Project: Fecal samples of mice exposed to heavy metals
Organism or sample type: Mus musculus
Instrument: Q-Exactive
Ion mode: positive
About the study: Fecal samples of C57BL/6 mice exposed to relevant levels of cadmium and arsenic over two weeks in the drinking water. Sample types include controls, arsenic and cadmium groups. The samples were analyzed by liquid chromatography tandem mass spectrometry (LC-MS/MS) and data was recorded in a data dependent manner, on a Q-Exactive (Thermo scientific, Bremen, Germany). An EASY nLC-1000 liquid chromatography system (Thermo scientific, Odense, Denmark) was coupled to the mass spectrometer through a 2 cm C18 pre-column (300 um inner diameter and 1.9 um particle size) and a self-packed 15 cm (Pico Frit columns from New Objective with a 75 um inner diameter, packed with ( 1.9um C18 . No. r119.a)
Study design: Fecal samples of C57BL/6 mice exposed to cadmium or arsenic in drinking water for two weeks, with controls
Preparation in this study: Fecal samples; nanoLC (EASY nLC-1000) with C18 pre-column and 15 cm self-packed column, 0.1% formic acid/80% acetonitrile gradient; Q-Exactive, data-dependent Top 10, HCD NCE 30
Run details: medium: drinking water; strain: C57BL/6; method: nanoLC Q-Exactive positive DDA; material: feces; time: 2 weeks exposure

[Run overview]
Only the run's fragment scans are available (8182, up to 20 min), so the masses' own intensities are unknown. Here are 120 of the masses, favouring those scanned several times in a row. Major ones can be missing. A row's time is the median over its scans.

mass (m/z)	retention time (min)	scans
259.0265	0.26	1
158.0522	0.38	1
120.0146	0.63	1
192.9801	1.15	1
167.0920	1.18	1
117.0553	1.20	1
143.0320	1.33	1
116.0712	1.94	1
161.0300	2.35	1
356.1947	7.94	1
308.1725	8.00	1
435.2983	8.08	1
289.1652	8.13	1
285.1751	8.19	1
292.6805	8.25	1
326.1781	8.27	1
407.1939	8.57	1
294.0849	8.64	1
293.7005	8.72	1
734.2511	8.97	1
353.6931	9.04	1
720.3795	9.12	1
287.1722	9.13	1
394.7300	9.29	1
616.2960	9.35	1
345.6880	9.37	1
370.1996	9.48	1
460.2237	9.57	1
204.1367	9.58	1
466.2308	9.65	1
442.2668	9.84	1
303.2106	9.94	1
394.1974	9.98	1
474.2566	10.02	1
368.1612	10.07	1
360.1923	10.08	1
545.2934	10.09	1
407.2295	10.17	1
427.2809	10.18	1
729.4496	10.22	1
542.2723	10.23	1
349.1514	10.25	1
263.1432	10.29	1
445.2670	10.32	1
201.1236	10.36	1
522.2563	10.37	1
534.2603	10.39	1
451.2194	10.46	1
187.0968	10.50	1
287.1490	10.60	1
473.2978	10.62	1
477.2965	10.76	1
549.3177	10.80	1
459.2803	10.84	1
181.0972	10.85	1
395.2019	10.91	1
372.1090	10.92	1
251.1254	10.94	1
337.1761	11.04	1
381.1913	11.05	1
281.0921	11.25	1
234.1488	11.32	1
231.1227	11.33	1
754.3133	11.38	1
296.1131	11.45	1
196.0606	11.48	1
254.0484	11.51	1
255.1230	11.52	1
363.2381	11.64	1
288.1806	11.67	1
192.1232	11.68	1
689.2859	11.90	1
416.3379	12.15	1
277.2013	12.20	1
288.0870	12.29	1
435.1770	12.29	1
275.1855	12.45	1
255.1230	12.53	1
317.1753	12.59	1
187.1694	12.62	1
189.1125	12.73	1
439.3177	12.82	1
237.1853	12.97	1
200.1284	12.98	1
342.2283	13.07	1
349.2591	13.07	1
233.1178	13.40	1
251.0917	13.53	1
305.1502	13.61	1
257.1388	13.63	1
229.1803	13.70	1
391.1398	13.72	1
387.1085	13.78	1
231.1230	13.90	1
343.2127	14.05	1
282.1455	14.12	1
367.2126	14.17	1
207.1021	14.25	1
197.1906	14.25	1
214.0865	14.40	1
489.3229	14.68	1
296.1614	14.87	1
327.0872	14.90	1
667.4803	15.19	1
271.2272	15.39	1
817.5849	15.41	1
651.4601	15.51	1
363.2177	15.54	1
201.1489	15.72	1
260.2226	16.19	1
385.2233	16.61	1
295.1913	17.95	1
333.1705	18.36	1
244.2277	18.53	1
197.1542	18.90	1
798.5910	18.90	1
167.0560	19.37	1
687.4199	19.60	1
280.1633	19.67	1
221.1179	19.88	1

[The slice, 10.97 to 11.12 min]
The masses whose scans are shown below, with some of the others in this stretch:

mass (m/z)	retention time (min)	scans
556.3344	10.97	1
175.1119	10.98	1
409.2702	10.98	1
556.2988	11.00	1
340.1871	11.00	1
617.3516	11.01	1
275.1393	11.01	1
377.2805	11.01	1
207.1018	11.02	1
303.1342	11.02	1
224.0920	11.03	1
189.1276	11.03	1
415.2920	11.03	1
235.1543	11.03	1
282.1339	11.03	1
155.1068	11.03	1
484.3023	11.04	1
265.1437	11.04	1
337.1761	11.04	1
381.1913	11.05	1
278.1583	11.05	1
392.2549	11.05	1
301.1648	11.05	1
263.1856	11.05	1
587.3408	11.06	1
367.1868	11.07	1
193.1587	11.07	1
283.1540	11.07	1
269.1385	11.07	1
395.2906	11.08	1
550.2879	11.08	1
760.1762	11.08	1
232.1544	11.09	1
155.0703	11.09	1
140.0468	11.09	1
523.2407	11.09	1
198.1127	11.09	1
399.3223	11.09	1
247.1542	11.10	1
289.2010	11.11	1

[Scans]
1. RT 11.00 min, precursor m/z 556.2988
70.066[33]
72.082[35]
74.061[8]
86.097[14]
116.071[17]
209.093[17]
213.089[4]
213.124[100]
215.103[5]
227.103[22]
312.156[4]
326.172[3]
Ion C25H42N5O9+, likely [M+H]+ of C25H41N5O9; structure open. Estimated probability 0.98.
Ranked candidates for C25H41N5O9 [M+H]+:
  CC(=O)NC(C(=O)NC(C(=O)NC(C(=O)N1CCCC1C(=O)N1CCCC1C(=O)O)C(C)C)C(C)O)C(C)O (in silico) 20%
  something else 80%

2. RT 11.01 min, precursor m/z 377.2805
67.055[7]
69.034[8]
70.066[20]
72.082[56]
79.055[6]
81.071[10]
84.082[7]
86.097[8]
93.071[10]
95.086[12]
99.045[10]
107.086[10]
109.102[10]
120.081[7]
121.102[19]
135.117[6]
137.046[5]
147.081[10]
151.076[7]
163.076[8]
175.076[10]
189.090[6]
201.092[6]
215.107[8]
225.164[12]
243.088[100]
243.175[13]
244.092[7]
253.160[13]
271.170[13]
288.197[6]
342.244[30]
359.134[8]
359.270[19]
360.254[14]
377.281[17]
Neutral losses: NH3 to 360.254, H2O to 359.270, H2O + NH3 to 342.244. Assigned product ions: 342.244 C22H32NO2+, 72.082 C4H10N+. Best ion formula, uncertain: C22H37N2O3+. Estimated probability 0.59.
Ranked candidates for C22H36N2O3 [M+H]+:
  CCC=CC=C1C(=O)C=CC1(O)CCCCCCCC(=O)NCCCCN (in silico) 8%
  something else 92%

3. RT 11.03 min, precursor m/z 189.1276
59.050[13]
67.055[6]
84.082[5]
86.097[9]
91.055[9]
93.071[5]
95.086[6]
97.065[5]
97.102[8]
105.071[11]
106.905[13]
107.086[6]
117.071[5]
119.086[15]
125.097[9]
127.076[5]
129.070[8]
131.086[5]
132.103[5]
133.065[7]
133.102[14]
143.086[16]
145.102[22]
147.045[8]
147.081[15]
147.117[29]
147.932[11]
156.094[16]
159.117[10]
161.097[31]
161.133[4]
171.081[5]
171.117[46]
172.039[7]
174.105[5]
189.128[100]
Neutral losses: H2O to 171.117, C2H4 to 161.097, C2H2O to 147.117, C2H6O to 143.086. By mass alone: 171.117 C13H15+, 147.117 C11H15+, 145.102 C11H13+, 143.086 C11H11+, 119.086 C9H11+. No formula scored well. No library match.

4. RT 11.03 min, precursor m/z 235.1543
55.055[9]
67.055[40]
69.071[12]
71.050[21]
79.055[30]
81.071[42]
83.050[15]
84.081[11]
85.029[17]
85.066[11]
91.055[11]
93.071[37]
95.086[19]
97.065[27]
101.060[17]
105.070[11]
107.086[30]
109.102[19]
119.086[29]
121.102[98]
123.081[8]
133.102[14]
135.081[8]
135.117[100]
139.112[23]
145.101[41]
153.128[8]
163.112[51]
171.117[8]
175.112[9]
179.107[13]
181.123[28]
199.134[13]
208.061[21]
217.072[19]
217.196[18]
Neutral losses: 2 H2O to 199.134, 3 H2O to 181.123. By mass alone: 101.060 C5H9O2+, 84.081 C5H10N+, 71.050 C4H7O+, 69.071 C5H9+, 67.055 C5H7+. No formula scored well. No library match.

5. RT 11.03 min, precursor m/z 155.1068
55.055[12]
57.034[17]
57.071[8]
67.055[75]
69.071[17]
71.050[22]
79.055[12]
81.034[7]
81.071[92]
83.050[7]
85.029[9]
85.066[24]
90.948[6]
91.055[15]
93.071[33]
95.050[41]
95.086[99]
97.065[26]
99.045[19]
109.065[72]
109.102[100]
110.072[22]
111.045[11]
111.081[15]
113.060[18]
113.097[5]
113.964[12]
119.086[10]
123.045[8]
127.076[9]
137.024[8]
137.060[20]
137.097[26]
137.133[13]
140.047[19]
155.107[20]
Ion C9H15O2+, likely [M+H]+ of C9H14O2; structure open. Estimated probability 0.82.
Ranked candidates for C9H14O2 [M+H]+:
  5-pent-1-enyloxolan-2-one, CCCC=CC1CCC(=O)O1 21%
  something else 79%

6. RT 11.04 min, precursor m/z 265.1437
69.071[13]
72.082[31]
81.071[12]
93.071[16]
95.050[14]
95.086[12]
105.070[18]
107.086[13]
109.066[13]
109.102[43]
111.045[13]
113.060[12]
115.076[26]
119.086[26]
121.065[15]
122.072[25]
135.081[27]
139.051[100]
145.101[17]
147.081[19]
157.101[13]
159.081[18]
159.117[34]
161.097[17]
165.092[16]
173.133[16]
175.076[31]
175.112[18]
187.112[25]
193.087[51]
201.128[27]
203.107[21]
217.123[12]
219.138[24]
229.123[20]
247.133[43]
Neutral losses: H2O to 247.133, CH2O2 to 219.138, CH2O2 + H2O to 201.128, C6H10O4 to 119.086. By mass alone: 159.117 C12H15+, 119.086 C9H11+, 115.076 C6H11O2+, 109.102 C8H13+, 72.082 C4H10N+. No formula scored well. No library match.

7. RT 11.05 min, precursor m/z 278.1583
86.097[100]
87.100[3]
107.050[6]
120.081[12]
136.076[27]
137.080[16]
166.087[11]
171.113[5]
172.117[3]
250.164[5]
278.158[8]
Likely Cyclo(Tyr-Leu), CC(C)CC1NC(=O)C(Cc2ccc(O)cc2)NC1=O or a close isomer (C15H20N2O3, [M+H]+). The selected precursor is its M+1 isotope peak. Estimated probability 0.79.

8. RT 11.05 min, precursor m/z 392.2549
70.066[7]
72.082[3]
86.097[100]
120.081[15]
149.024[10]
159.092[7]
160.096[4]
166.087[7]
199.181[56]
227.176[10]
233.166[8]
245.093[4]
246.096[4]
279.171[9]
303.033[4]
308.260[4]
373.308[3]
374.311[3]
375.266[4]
[M+H]+ of C21H33N3O4; a weak lead is Leu-Leu-Phe, CC(C)CC(N)C(=O)NC(CC(C)C)C(=O)NC(Cc1ccccc1)C(=O)O or something close to it. Estimated probability 0.52. Likely class: Polypeptides.
Ranked candidates for C21H33N3O4 [M+H]+:
  Leu-Leu-Phe, CC(C)CC(N)C(=O)NC(CC(C)C)C(=O)NC(Cc1ccccc1)C(=O)O 10%
  Ile-Leu-Phe, CCC(C)C(N)C(=O)NC(CC(C)C)C(=O)NC(Cc1ccccc1)C(=O)O 5%
  Leu-Ile-Phe, CCC(C)C(NC(=O)C(N)CC(C)C)C(=O)NC(Cc1ccccc1)C(=O)O 5%
  Ile-Ile-Phe, CCC(C)C(N)C(=O)NC(C(=O)NC(Cc1ccccc1)C(=O)O)C(C)CC 4%
  something else 76%

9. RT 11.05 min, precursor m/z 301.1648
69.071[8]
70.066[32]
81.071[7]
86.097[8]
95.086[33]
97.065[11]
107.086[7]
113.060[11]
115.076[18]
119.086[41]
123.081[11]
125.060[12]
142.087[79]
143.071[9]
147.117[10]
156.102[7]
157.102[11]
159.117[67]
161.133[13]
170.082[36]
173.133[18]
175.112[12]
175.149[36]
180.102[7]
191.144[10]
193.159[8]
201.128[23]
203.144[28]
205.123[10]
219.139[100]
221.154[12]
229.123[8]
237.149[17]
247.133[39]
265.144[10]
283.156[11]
Neutral losses: H2O to 283.156, 2 H2O to 265.144, 3 H2O to 247.133, CH2O2 + H2O to 237.149. By mass alone: 161.133 C12H17+, 119.086 C9H11+, 115.076 C6H11O2+, 95.086 C7H11+, 70.066 C4H8N+. Often a marker: 70.066 (proline immonium); isomers are possible. No formula scored well. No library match.

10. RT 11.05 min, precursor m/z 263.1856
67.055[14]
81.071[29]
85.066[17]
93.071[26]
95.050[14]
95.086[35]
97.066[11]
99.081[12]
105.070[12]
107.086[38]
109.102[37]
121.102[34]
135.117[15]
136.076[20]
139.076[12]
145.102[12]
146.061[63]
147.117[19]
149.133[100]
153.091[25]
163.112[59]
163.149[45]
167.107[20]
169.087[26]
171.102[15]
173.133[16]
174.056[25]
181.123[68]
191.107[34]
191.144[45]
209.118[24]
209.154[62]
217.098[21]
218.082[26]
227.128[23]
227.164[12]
Neutral losses: 3 H2O to 209.154. Ion C13H27O5+, likely [M+H]+ of C13H26O5; structure open. Estimated probability 0.75.

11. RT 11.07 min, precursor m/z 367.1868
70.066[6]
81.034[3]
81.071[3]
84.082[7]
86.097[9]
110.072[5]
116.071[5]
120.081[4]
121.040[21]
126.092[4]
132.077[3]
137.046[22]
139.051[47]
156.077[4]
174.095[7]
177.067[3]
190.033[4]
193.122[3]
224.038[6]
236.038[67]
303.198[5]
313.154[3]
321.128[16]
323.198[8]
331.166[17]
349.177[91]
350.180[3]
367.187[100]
Neutral losses: H2O to 349.177, 2 H2O to 331.166. By mass alone: 139.051 C6H7N2O2+, 110.072 C5H8N3+, 86.097 C5H12N+, 84.082 C5H10N+, 70.066 C4H8N+. No formula scored well. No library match.

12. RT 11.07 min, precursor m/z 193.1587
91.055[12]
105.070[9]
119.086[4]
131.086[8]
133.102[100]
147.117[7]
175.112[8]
Fragments: 133.102 C10H13+, 91.055 C7H7+. Composition C13H21O+; not identified further. Estimated probability 1.00.

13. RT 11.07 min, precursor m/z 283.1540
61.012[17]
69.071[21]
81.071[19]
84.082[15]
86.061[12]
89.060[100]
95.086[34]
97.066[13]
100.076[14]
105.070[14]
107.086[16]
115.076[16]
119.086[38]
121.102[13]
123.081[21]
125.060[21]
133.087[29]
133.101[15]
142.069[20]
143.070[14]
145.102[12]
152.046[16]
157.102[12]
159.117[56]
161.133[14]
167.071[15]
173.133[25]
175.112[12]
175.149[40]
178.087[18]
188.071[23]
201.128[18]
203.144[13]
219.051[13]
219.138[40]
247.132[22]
Neutral losses: 2 H2O to 247.132, CH2O2 + H2O to 219.138, C6H10O5 to 121.102. By mass alone: 159.117 C12H15+, 133.087 C6H13O3+, 119.086 C9H11+, 95.086 C7H11+, 89.060 C4H9O2+. Often a marker: 133.087 (polyethylene glycol unit), 89.060 (polyethylene glycol unit); isomers are possible. No formula scored well. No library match.

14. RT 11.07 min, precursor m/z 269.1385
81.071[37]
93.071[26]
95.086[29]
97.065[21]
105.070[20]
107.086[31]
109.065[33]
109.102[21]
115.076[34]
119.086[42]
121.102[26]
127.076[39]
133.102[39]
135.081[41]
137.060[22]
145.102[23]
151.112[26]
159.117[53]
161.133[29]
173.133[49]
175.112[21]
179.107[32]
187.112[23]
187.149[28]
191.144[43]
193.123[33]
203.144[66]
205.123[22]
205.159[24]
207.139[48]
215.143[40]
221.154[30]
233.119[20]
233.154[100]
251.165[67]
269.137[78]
Neutral losses: 2 H2O to 233.119, CH2O2 + H2O to 205.123, C6H10O5 to 107.086. By mass alone: 159.117 C12H15+, 133.102 C10H13+, 119.086 C9H11+, 115.076 C6H11O2+, 81.071 C6H9+. No formula scored well. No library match.

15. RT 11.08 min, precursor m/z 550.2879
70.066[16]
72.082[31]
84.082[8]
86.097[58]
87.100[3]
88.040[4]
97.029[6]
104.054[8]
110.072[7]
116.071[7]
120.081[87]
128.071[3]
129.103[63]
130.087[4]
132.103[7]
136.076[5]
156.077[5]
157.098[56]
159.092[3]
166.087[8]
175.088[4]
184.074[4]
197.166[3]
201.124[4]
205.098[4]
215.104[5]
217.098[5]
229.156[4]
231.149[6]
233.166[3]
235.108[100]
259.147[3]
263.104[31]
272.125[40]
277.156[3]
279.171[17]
Assigned ions: 235.108 C12H15N2O3+, 120.081 C8H10N+. Best ion formula, uncertain: C26H40N5O8+. Estimated probability 0.57.

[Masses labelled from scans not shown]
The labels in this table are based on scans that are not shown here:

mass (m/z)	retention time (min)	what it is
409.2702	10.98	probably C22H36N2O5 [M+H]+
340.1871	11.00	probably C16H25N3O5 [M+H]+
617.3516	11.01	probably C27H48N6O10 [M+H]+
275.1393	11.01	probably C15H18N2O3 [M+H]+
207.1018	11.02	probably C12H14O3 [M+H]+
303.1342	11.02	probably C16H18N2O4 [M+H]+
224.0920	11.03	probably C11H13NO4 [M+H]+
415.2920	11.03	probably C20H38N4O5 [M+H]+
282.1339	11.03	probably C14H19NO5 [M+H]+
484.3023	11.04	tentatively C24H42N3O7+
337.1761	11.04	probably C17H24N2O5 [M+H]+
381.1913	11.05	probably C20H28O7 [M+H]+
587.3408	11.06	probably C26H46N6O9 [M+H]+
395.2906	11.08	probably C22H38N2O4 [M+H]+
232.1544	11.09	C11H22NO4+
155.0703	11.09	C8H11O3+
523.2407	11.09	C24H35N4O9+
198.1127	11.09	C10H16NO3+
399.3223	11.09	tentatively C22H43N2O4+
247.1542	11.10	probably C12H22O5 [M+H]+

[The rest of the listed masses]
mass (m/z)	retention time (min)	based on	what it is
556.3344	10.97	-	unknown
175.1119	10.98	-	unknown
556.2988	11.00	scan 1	probably C25H41N5O9 [M+H]+
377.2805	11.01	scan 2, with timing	probably [M+H-H2O]+ of the molecule that gives 395.2906 (C22H38N2O4)
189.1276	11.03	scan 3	unknown
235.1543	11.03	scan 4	unknown
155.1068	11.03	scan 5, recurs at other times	probably C9H14O2 [M+H]+ (perhaps background, or a peak's tail)
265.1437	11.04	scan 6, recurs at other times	unknown (perhaps background, or a peak's tail)
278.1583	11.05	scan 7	perhaps an isotope peak of C15H21N2O3+
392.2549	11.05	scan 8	tentatively Leu-Leu-Phe or an isomer, C21H33N3O4 [M+H]+
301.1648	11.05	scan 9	unknown
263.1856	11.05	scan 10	probably C13H26O5 [M+H]+
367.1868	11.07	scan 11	unknown
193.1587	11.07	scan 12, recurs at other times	C13H21O+ (perhaps background, or a peak's tail)
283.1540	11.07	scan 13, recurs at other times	unknown (perhaps background, or a peak's tail)
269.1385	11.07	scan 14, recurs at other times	unknown (perhaps background, or a peak's tail)
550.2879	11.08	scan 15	tentatively C26H40N5O8+
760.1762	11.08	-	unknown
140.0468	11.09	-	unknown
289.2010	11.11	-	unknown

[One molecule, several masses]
- At 11.08 min, 2 masses probably come from one molecule, C22H38N2O4: 395.2906 [M+H]+ and 377.2805 [M+H-H2O]+.